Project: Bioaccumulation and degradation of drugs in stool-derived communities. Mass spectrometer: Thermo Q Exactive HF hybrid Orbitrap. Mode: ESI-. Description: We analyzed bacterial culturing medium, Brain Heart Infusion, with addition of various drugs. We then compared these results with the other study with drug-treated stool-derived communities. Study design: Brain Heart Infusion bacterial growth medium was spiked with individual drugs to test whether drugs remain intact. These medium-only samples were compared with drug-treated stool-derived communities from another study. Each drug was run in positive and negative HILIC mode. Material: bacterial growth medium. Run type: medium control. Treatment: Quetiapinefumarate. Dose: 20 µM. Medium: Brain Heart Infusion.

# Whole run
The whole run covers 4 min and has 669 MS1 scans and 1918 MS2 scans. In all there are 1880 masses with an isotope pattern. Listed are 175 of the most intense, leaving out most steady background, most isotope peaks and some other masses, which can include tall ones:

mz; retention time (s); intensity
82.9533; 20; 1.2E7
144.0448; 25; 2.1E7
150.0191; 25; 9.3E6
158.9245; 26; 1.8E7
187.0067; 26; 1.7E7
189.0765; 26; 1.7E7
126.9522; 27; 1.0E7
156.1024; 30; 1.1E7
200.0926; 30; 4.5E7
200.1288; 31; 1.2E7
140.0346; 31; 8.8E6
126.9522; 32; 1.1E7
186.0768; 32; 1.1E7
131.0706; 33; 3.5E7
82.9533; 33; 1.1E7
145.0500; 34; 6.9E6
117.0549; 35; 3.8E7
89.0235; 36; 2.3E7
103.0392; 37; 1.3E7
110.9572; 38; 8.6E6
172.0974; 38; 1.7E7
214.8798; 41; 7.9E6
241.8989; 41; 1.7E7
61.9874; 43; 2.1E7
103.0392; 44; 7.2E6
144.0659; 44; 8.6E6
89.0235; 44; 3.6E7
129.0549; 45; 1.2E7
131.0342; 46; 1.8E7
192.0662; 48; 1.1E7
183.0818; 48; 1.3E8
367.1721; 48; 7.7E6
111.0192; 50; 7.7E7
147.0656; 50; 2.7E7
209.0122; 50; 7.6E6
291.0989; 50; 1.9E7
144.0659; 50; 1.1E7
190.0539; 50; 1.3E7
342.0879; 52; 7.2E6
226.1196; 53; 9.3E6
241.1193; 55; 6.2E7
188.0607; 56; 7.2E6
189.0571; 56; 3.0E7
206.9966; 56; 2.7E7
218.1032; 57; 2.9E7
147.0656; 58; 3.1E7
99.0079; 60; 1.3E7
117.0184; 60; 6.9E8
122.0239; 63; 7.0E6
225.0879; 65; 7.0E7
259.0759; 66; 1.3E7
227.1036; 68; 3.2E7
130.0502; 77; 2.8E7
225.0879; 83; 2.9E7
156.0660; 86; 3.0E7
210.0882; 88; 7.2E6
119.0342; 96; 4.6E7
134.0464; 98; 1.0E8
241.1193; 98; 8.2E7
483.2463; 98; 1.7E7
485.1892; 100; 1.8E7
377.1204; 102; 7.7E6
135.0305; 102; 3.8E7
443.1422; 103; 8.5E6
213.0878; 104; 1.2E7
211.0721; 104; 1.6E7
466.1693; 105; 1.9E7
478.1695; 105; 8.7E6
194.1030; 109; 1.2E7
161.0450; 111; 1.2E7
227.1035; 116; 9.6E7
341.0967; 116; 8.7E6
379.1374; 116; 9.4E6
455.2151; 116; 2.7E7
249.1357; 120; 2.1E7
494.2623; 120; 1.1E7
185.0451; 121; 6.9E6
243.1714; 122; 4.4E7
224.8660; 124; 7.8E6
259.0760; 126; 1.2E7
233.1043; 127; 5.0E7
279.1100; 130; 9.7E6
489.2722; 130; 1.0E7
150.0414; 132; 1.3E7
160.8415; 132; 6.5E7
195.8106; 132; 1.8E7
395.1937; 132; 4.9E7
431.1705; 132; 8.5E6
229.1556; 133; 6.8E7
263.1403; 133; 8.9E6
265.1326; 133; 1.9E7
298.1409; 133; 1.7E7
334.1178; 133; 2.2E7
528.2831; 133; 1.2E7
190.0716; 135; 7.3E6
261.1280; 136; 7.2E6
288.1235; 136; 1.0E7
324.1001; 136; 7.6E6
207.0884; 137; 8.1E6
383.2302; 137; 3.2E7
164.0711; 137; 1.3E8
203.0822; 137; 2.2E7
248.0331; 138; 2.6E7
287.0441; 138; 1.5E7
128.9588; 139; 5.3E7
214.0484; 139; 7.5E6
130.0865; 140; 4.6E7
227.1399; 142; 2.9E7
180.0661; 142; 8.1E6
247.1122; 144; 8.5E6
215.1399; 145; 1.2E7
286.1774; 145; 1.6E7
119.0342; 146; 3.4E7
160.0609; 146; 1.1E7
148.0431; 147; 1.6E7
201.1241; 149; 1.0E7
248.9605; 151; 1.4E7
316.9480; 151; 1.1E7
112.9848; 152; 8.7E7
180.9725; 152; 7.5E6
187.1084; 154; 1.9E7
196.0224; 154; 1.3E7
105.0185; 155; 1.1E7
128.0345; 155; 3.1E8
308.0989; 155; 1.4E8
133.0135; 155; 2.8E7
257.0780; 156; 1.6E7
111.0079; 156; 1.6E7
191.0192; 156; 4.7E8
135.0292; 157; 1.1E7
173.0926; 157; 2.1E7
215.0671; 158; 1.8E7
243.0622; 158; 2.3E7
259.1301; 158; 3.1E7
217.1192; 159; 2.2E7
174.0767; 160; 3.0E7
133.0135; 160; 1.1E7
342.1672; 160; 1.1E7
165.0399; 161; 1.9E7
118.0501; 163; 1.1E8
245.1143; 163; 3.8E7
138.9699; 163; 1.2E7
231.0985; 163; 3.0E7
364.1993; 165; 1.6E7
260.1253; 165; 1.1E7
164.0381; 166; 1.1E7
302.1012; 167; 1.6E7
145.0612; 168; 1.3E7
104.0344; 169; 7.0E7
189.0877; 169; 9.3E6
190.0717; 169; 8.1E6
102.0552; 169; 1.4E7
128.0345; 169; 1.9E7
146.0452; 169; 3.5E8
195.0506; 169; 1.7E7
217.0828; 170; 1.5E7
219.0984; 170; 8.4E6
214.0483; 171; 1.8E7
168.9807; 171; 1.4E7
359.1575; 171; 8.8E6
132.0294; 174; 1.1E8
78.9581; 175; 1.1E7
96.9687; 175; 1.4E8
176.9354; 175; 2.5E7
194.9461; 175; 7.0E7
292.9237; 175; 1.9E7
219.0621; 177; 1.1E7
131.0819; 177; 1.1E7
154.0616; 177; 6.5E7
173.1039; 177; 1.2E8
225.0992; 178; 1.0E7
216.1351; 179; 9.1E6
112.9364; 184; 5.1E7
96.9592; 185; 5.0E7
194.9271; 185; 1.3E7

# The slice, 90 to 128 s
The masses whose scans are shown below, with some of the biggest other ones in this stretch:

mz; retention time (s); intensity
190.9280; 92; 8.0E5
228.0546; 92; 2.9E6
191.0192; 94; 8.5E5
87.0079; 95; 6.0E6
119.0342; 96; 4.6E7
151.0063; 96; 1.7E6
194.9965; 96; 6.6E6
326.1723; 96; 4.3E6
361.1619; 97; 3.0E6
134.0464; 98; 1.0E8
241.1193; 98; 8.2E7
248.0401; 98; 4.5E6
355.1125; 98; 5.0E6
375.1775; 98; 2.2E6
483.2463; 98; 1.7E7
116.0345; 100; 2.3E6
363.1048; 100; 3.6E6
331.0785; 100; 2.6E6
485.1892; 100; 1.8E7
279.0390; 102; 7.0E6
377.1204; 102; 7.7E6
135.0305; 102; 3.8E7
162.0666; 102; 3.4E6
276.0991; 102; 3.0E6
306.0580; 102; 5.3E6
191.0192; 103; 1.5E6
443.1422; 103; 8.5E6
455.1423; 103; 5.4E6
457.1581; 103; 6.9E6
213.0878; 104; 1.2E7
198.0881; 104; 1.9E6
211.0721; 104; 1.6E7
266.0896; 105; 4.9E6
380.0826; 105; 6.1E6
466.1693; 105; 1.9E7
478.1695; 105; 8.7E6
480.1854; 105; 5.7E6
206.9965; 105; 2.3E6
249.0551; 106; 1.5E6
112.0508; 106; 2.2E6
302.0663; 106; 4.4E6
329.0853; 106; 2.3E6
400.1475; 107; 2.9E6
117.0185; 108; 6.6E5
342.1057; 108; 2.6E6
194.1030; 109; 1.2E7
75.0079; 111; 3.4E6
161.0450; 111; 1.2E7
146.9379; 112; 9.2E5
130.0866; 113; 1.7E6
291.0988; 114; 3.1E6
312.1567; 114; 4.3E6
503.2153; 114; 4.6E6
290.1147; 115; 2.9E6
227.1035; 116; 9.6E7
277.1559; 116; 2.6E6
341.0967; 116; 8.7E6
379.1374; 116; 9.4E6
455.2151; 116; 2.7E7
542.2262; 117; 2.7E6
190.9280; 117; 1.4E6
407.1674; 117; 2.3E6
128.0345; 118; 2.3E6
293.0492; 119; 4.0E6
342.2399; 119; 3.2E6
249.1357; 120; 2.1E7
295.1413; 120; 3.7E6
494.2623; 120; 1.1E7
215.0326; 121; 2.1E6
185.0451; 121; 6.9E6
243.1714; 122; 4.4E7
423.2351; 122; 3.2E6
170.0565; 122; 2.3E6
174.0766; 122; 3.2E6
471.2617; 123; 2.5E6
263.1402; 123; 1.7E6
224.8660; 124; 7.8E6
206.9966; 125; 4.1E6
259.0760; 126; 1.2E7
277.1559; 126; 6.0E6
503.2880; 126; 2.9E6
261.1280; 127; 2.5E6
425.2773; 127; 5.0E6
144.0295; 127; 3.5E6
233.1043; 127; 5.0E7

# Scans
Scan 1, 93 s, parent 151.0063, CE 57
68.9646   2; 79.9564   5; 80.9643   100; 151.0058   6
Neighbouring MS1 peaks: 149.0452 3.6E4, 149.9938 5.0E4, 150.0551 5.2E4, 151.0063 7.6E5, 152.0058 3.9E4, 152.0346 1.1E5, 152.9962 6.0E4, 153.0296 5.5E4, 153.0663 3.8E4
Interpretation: C4H7O4S-; most likely C4H8O4S as [M-H]-. No structure assigned.
Structure candidates for C4H8O4S [M-H]-, most likely first:
- 3-oxobutane-1-sulfonic acid, CC(=O)CCS(=O)(=O)O: 26%
- C=C(CO)CS(=O)(=O)O (in silico): 3%
- not listed: 71%

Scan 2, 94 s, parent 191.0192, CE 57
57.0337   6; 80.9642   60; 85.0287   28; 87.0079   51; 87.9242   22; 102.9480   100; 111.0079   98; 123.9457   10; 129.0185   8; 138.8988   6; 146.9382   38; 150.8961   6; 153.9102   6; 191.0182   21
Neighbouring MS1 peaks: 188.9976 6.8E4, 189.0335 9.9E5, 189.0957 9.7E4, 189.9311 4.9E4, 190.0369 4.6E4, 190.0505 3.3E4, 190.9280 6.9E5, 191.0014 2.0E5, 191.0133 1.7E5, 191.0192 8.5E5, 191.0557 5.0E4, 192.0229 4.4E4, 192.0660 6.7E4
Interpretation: Assigned ions: 111.0079 C5H3O3-, 87.0079 C3H3O3-, 85.0287 C4H5O2-. Likely Citric acid, O=C(O)CC(O)(CC(=O)O)C(=O)O (C6H8O7, [M-H]-). Much of the strong signal is not assigned to this ion. The spectrum may be mixed.

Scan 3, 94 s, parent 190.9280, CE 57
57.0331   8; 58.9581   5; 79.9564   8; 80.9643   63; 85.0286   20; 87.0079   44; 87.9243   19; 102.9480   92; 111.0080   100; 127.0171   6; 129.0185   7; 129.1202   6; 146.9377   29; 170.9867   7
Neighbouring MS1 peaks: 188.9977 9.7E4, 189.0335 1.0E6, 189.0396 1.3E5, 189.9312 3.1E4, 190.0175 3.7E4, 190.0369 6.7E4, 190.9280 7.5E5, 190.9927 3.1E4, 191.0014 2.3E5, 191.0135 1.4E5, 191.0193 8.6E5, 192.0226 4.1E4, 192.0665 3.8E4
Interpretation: Likely inorganic or metal-containing ion. The spectrum may be mixed.

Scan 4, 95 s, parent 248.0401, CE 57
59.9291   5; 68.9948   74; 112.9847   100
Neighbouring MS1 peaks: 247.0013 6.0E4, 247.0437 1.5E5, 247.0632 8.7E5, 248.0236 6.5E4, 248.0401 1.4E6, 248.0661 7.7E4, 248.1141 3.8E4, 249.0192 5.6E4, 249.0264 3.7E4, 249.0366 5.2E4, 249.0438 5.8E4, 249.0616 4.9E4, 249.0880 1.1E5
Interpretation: [M+CF3COO]- of C5H5N5; best candidate, uncertain: Adenine, Nc1nc[nH]c2ncnc1-2. Another ion of the same compound would help confirm this.

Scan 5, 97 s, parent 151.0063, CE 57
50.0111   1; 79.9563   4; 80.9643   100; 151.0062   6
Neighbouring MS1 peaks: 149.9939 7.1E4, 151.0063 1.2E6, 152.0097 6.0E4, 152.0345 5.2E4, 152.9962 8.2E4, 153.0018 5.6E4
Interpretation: C4H7O4S-; most likely C4H8O4S as [M-H]-. No structure assigned.
Structure candidates for C4H8O4S [M-H]-, most likely first:
- 3-oxobutane-1-sulfonic acid, CC(=O)CCS(=O)(=O)O: 8%
- 1-hydroxy-2-methylprop-2-ene-1-sulfonic acid, C=C(C)C(O)S(=O)(=O)O: 6%
- 1-hydroxybut-2-ene-1-sulfonic acid, CC=CC(O)S(=O)(=O)O: 3%
- not listed: 83%

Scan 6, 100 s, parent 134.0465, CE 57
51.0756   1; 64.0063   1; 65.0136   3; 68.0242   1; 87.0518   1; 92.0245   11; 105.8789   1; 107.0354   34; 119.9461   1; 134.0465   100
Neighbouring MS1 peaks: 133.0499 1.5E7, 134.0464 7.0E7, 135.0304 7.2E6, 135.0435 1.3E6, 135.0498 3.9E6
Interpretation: Elutes with scan 4, and the two masses fit one molecule, C5H5N5, as [M+CF3COO]- there and [M-H]- here. Fragment formulas: 107.0354 C4H3N4-, 92.0245 C4H2N3-, 65.0136 C3HN2-. Best structure, with high confidence: Adenine, Nc1nc[nH]c2ncnc1-2 (C5H5N5, [M-H]-).
Structure candidates for C5H5N5 [M-H]-, most likely first:
- Adenine, Nc1nc[nH]c2ncnc1-2: 95%
- not listed: 5%

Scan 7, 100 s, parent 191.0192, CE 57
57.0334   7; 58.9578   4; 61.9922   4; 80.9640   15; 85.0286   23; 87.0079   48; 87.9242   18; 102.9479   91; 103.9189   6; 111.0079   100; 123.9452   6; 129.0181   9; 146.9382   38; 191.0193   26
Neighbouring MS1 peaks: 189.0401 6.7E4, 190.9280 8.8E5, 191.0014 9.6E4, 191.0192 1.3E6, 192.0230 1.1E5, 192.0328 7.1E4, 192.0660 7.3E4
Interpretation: Fragments: 111.0079 C5H3O3-, 87.0079 C3H3O3-. Likely Citric acid, O=C(O)CC(O)(CC(=O)O)C(=O)O (C6H8O7, [M-H]-). Class: Carboxylic acids and derivatives.
Structure candidates for C6H8O7 [M-H]-, most likely first:
- Citric acid, O=C(O)CC(O)(CC(=O)O)C(=O)O: 88%
- not listed: 12%

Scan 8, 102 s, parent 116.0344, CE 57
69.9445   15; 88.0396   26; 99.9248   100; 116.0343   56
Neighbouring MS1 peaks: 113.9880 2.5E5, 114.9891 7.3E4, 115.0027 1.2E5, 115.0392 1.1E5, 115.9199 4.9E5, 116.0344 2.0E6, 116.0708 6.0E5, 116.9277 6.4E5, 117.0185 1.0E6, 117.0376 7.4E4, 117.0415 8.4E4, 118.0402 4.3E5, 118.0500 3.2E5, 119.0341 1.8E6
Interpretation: The ion is C4H6NO3-. A better scan would help confirm this.

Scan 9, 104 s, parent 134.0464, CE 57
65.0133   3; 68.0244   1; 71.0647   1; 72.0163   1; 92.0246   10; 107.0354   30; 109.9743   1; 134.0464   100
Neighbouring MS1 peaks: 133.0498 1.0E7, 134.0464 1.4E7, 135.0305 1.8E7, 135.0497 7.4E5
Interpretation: Comes out with scan 4, and the two masses fit one molecule, C5H5N5, as [M+CF3COO]- there and [M-H]- here. Likely Adenine, Nc1nc[nH]c2ncnc1-2 (C5H5N5, [M-H]-). A better scan would help confirm this.
Structure candidates for C5H5N5 [M-H]-, most likely first:
- Adenine, Nc1nc[nH]c2ncnc1-2: 88%
- not listed: 12%

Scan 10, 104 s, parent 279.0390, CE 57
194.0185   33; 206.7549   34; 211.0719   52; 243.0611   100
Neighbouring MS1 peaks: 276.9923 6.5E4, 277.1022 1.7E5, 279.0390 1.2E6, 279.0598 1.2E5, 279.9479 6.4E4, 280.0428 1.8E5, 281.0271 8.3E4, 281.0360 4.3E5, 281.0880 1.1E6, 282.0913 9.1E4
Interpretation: Ion formula probably C10H8ClN6O2-.

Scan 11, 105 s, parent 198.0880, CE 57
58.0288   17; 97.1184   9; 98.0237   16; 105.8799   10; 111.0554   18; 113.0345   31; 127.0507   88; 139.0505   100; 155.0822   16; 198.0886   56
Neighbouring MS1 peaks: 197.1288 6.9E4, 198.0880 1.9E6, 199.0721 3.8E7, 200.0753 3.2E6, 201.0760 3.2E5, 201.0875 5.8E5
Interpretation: Fragment formulas: 139.0505 C6H7N2O2-, 127.0507 C5H7N2O2-, 113.0345 C4H5N2O2-, 111.0554 C5H7N2O-. [M-H]- of C8H13N3O3; a weak lead is 3-[(2S,5S)-5-methyl-3,6-dioxopiperazin-2-yl]propanamide, CC1NC(=O)C(CCC(N)=O)NC1=O or something close to it. Class: Carboxylic acids and derivatives.

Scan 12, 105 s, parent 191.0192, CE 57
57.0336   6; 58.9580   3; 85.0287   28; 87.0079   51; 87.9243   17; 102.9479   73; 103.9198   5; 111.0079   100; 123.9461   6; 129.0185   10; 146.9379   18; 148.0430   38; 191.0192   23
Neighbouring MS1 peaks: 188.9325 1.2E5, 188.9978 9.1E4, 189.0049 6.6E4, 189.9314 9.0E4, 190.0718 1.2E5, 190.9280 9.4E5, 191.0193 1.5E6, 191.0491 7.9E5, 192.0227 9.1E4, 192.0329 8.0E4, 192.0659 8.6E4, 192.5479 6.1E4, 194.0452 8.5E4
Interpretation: Assigned product ions: 129.0185 C5H5O4-, 111.0079 C5H3O3-, 87.0079 C3H3O3-, 85.0287 C4H5O2-. Likely Citric acid, O=C(O)CC(O)(CC(=O)O)C(=O)O (C6H8O7, [M-H]-). Class: Carboxylic acids and derivatives. The spectrum may be mixed.
Structure candidates for C6H8O7 [M-H]-, most likely first:
- Citric acid, O=C(O)CC(O)(CC(=O)O)C(=O)O: 87%
- not listed: 13%

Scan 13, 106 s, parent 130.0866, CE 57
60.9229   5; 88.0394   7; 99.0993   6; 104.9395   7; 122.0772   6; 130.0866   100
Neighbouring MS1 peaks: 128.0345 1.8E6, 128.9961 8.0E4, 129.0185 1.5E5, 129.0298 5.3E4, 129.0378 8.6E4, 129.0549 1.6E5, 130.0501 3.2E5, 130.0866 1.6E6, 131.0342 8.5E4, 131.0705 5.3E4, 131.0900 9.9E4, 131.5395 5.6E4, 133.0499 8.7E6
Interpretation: Ion formula probably C6H12NO2-. A better scan would help confirm this.

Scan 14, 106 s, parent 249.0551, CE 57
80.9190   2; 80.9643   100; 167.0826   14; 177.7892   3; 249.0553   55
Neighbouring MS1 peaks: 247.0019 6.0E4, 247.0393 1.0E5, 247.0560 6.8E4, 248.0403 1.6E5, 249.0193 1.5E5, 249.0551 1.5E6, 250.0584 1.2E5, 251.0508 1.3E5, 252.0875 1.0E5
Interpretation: Ion formula probably C8H13N2O5S-.

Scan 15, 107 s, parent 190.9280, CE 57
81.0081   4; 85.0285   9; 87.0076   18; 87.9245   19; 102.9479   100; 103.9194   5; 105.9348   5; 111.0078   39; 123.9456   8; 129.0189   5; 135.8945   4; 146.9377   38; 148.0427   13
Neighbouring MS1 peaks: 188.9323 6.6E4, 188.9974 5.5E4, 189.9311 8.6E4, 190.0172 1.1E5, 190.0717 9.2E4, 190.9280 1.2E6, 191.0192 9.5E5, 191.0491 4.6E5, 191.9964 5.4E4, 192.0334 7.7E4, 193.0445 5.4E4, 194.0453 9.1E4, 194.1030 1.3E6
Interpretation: Likely inorganic or metal-containing ion. The spectrum may be mixed.

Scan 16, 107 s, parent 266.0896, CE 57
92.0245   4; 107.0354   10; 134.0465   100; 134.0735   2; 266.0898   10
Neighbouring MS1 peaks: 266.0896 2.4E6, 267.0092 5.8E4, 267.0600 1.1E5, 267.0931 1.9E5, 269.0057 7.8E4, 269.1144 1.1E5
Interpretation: Likely Adenosine, Nc1ncnc2c1ncn2C1OC(CO)C(O)C1O (C10H13N5O4, [M-H]-).
Structure candidates for C10H13N5O4 [M-H]-, most likely first:
- Adenosine, Nc1ncnc2c1ncn2C1OC(CO)C(O)C1O: 78%
- not listed: 22%

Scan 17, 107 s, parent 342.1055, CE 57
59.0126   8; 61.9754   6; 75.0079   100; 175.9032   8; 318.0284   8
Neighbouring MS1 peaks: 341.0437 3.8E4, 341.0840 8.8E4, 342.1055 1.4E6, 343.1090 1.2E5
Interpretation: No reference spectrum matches. Formula: undetermined.

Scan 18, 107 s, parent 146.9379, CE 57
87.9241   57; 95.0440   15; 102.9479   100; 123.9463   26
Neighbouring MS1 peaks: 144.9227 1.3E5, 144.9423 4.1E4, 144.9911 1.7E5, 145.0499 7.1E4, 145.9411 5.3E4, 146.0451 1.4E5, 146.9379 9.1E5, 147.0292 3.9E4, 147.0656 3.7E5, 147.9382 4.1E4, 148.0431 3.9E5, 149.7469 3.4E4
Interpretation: Likely inorganic or metal-containing ion.

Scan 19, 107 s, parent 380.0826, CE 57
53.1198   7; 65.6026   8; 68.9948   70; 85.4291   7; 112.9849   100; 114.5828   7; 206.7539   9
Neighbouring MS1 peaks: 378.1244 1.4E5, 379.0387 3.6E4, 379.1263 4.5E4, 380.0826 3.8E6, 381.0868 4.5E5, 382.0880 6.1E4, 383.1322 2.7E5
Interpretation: Comes out with scan 16, and the two masses fit one molecule, C10H13N5O4, as [M-H]- there and [M+CF3COO]- here. Likely Adenosine, Nc1ncnc2c1ncn2C1OC(CO)C(O)C1O (C10H13N5O4, [M+CF3COO]-). Another ion of the same compound would help confirm this.

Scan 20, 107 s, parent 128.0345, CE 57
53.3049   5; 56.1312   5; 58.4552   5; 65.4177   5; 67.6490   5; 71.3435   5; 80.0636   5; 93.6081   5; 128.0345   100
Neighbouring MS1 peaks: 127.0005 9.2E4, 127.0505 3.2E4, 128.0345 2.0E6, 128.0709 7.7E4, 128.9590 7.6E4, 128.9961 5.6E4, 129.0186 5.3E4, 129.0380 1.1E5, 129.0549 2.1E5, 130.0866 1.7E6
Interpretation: The ion is C5H6NO3-. A better scan would help confirm this.

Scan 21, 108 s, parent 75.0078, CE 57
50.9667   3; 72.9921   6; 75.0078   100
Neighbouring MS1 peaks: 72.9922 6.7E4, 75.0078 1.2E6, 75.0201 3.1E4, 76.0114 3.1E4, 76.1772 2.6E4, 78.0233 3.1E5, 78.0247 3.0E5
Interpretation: The ion is C2H3O3-. A better scan would help confirm this.

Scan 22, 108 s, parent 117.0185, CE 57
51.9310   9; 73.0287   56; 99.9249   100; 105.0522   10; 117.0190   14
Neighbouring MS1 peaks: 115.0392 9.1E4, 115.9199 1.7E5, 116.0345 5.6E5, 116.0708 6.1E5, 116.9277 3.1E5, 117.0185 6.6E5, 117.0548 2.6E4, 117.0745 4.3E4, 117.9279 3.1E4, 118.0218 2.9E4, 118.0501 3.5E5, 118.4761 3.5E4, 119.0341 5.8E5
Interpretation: Ion formula probably C4H5O4-.

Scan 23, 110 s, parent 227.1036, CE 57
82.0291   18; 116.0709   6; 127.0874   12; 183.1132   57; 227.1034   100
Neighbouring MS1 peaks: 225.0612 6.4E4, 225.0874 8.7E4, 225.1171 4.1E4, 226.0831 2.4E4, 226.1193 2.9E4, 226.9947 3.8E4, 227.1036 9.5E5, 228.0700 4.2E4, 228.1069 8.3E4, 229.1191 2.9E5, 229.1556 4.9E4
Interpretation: Assigned product ions: 183.1132 C9H15N2O2-, 127.0874 C6H11N2O-, 82.0291 C4H4NO-. Likely Pyroglutamylvaline, CC(C)C(NC(=O)C1CCC(=O)N1)C(=O)O or a close isomer (C10H16N2O4, [M-H]-). Class: Carboxylic acids and derivatives.

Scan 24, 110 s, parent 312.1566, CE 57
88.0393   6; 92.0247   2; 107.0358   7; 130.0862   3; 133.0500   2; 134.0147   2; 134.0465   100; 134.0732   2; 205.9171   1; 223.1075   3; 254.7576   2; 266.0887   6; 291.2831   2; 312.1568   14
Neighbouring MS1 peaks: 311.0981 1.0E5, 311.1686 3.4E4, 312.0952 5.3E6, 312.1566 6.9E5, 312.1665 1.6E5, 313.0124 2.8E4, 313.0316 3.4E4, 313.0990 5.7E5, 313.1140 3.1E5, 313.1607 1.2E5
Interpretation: C14H22N3O5-; most likely C14H23N3O5 as [M-H]-. No structure assigned. A better scan would help confirm this. The spectrum may be mixed.
Structure candidates for C14H23N3O5 [M-H]-, most likely first:
- CCC(C)C(NC(=O)C1CCC(=O)N1)C(=O)NC(C)C(=O)O (in silico): 9%
- CC(C)CC(NC(=O)C1CCC(=O)N1)C(=O)NC(C)C(=O)O (in silico): 4%
- not listed: 87%

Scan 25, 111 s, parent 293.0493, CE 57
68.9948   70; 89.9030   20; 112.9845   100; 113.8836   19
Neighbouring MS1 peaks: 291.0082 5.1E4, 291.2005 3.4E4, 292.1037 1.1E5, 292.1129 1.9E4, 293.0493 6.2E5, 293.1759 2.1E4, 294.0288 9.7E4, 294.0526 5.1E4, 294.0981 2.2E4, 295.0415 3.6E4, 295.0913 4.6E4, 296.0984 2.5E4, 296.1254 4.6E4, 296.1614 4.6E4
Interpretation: Likely inorganic or metal-containing ion.

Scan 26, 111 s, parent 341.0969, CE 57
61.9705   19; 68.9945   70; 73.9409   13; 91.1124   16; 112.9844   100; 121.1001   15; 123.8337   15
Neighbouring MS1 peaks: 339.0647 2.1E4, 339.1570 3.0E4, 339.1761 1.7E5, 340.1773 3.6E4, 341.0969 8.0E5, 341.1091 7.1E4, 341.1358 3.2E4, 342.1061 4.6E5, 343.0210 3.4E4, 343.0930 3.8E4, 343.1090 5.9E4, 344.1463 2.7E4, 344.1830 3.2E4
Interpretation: Comes out with scan 23, and the two masses fit one molecule, C10H16N2O4, as [M-H]- there and [M+CF3COO]- here. Likely Pyroglutamylvaline, CC(C)C(NC(=O)C1CCC(=O)N1)C(=O)O or a close isomer (C10H16N2O4, [M+CF3COO]-). Another ion of the same compound would help confirm this.

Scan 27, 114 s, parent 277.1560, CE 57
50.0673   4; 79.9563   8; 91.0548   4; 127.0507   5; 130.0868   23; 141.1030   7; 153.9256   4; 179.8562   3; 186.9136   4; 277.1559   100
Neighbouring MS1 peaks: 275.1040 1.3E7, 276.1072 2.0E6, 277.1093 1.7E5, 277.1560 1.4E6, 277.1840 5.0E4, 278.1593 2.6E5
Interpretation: Peaks explained: 141.1030 C7H13N2O-, 130.0868 C6H12NO2-. [M-H]- of C15H22N2O3; a weak lead is H-Phe-Leu-OH, CC(C)CC(NC(=O)C(N)Cc1ccccc1)C(=O)O or something close to it.
Structure candidates for C15H22N2O3 [M-H]-, most likely first:
- H-Phe-Leu-OH, CC(C)CC(NC(=O)C(N)Cc1ccccc1)C(=O)O: 14%
- Phenylalanylisoleucine, CCC(C)C(NC(=O)C(N)Cc1ccccc1)C(=O)O: 13%
- not listed: 73%

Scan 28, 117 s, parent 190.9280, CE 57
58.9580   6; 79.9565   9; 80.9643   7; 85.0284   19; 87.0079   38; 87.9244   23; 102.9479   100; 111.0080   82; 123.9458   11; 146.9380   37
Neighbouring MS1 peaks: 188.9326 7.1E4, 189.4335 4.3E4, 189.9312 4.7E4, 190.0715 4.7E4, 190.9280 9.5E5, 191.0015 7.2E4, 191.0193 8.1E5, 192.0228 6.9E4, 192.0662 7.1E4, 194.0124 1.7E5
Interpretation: Likely inorganic or metal-containing ion.

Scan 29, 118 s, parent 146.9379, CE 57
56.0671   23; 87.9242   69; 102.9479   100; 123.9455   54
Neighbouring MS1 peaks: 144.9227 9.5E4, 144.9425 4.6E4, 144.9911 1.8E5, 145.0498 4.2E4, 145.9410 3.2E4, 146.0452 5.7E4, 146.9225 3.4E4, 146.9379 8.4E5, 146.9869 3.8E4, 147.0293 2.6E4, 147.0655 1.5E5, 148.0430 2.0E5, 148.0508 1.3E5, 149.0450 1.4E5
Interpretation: Likely iron adduct ion: FeC2H3O4-.

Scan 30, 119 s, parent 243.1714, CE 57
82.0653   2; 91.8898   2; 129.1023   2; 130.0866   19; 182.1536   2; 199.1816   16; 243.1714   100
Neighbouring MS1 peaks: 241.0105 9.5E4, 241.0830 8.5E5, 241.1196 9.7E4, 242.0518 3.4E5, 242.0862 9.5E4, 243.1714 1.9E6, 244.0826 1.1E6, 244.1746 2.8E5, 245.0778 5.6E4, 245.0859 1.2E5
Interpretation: Assigned product ions: 199.1816 C11H23N2O-, 130.0866 C6H12NO2-, 129.1023 C6H13N2O-, 82.0653 C5H8N-. C12H23N2O3-; most likely C12H24N2O3 as [M-H]-. No structure assigned. Class: Carboxylic acids and derivatives.

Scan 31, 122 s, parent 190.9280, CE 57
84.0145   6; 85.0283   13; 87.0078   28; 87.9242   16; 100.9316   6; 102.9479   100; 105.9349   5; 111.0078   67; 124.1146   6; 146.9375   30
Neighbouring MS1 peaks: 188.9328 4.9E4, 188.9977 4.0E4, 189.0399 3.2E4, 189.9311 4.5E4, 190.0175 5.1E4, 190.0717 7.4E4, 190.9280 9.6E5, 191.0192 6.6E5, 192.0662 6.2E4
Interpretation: Likely inorganic or metal-containing ion.

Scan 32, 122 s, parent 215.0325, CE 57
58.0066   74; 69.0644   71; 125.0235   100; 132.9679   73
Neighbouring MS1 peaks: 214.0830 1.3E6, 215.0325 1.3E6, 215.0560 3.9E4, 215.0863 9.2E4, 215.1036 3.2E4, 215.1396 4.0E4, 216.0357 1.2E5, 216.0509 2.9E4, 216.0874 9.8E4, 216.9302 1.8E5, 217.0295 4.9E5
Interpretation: Ion formula probably C5H12O7P-.

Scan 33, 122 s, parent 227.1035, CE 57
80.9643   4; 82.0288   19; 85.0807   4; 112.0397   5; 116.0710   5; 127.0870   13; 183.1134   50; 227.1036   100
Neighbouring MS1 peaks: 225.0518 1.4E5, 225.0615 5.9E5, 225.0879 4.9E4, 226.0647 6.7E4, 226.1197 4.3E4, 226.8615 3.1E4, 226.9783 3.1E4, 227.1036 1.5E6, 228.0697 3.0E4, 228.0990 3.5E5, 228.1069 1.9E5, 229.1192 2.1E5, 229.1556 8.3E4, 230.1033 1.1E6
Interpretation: Likely Pyroglutamylvaline, CC(C)C(NC(=O)C1CCC(=O)N1)C(=O)O or a close isomer (C10H16N2O4, [M-H]-). Class: Carboxylic acids and derivatives.

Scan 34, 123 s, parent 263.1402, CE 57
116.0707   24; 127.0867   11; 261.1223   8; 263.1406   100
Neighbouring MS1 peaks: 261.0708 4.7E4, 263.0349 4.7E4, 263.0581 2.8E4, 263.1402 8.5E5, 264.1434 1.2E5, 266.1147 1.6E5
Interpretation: Assigned product ions: 127.0867 C6H11N2O-, 116.0707 C5H10NO2-. [M-H]- of C14H20N2O3; a weak lead is Phenylalanylvaline, CC(C)C(NC(=O)C(N)Cc1ccccc1)C(=O)O or something close to it. Class: Carboxylic acids and derivatives.

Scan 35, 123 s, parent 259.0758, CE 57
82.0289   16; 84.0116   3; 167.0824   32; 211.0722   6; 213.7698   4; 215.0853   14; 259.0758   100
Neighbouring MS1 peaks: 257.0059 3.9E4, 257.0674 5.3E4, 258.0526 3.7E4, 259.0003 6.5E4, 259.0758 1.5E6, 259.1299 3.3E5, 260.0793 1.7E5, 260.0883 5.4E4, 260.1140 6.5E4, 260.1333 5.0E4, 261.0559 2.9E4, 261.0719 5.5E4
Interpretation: Fragment formulas: 215.0853 C9H15N2O2S-, 211.0722 C9H11N2O4-, 167.0824 C8H11N2O2-, 82.0289 C4H4NO-. Likely PyroGlu-Met, CSCCC(NC(=O)C1CCC(=O)N1)C(=O)O or a close isomer (C10H16N2O4S, [M-H]-).

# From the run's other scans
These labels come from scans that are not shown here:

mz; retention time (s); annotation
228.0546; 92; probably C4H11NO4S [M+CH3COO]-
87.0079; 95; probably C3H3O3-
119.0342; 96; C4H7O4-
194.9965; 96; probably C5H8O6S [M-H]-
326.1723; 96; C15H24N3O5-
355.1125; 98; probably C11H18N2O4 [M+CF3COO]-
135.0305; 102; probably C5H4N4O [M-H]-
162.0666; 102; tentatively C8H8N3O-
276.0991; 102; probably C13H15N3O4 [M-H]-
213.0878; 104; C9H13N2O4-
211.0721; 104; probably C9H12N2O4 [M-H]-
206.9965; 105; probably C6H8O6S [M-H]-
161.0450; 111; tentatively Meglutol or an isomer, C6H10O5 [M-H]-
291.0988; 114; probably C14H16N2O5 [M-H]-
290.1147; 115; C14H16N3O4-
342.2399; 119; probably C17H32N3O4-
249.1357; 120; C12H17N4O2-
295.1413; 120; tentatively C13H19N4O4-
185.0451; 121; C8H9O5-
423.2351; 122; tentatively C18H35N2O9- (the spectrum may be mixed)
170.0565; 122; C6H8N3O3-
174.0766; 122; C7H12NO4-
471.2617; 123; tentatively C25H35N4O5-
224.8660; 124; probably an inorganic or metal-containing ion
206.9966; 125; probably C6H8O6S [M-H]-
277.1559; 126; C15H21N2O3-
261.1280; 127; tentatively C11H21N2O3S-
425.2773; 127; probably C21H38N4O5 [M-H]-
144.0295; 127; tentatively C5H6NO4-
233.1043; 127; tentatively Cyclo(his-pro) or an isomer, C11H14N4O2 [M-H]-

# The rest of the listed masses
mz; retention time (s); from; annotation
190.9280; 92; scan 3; probably an inorganic or metal-containing ion
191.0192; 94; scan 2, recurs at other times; likely Citric acid, C6H8O7 [M-H]- (the spectrum may be mixed) (perhaps background, or a peak's tail)
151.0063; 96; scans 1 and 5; probably C4H8O4S [M-H]-
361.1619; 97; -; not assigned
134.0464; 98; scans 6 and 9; Adenine, C5H5N5 [M-H]-
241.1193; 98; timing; probably [M-H]- of the molecule that gives 355.1125 (C11H18N2O4)
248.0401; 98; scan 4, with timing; probably [M+CF3COO]- of the molecule that gives 134.0464 (Adenine)
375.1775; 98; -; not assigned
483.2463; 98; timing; probably [2M-H]- of the molecule that gives 355.1125 (C11H18N2O4)
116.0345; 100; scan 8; probably C4H6NO3-
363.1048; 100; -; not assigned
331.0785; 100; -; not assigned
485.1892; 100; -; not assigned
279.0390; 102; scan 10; tentatively C10H8ClN6O2-
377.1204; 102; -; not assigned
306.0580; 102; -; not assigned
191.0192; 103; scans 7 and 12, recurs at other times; likely Citric acid, C6H8O7 [M-H]- (perhaps background, or a peak's tail)
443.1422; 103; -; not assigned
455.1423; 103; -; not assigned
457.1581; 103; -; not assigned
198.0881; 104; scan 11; tentatively 3-[(2S,5S)-5-methyl-3,6-dioxopiperazin-2-yl]propanamide or an isomer, C8H13N3O3 [M-H]-
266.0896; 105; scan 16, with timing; probably [M-H]- of the molecule that gives 380.0826 (likely Adenosine)
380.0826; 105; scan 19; likely Adenosine, C10H13N5O4 [M+CF3COO]-
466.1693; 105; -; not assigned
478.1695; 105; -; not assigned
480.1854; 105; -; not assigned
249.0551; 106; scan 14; tentatively C8H13N2O5S-
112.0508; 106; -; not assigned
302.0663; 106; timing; probably [M+Cl]- of the molecule that gives 380.0826 (likely Adenosine)
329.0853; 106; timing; probably [M+NO3]- of the molecule that gives 380.0826 (likely Adenosine)
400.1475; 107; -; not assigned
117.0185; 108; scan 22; tentatively C4H5O4-
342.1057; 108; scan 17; not assigned
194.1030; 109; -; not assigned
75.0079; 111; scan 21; probably C2H3O3-
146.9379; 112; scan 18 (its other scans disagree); probably an inorganic or metal-containing ion
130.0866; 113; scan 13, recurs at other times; tentatively C6H12NO2- (perhaps background, or a peak's tail)
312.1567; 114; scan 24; probably C14H23N3O5 [M-H]- (the spectrum may be mixed)
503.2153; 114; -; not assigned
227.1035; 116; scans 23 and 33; likely Pyroglutamylvaline or an isomer, C10H16N2O4 [M-H]-
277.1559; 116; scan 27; tentatively H-Phe-Leu-OH or an isomer, C15H22N2O3 [M-H]-
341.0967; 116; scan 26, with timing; probably [M+CF3COO]- of the molecule that gives 227.1035 (likely Pyroglutamylvaline or an isomer)
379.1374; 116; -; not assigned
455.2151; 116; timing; probably [2M-H]- of the molecule that gives 227.1035 (likely Pyroglutamylvaline or an isomer)
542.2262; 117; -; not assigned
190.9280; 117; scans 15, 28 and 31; probably an inorganic or metal-containing ion
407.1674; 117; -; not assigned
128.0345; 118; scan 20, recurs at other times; probably C5H6NO3- (perhaps background, or a peak's tail)
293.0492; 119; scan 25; probably an inorganic or metal-containing ion
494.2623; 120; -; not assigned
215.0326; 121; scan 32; tentatively C5H12O7P-
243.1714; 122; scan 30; probably C12H24N2O3 [M-H]-
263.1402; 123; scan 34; tentatively Phenylalanylvaline or an isomer, C14H20N2O3 [M-H]-
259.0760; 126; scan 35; likely PyroGlu-Met or an isomer, C10H16N2O4S [M-H]-
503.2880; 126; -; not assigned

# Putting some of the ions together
- At 98 s, 2 masses probably come from one molecule, Adenine (C5H5N5): 134.0464 [M-H]- and 248.0401 [M+CF3COO]-.
- At 98 s, 3 masses probably come from one molecule, C11H18N2O4: 355.1125 [M+CF3COO]-, 241.1193 [M-H]- and 483.2463 [2M-H]-.
- At 105 s, 4 masses probably come from one molecule, likely Adenosine (C10H13N5O4): 380.0826 [M+CF3COO]-, 266.0896 [M-H]-, 302.0663 [M+Cl]- and 329.0853 [M+NO3]-.
- At 116 s, 3 masses probably come from one molecule, likely Pyroglutamylvaline or an isomer (C10H16N2O4): 227.1035 [M-H]-, 341.0967 [M+CF3COO]- and 455.2151 [2M-H]-.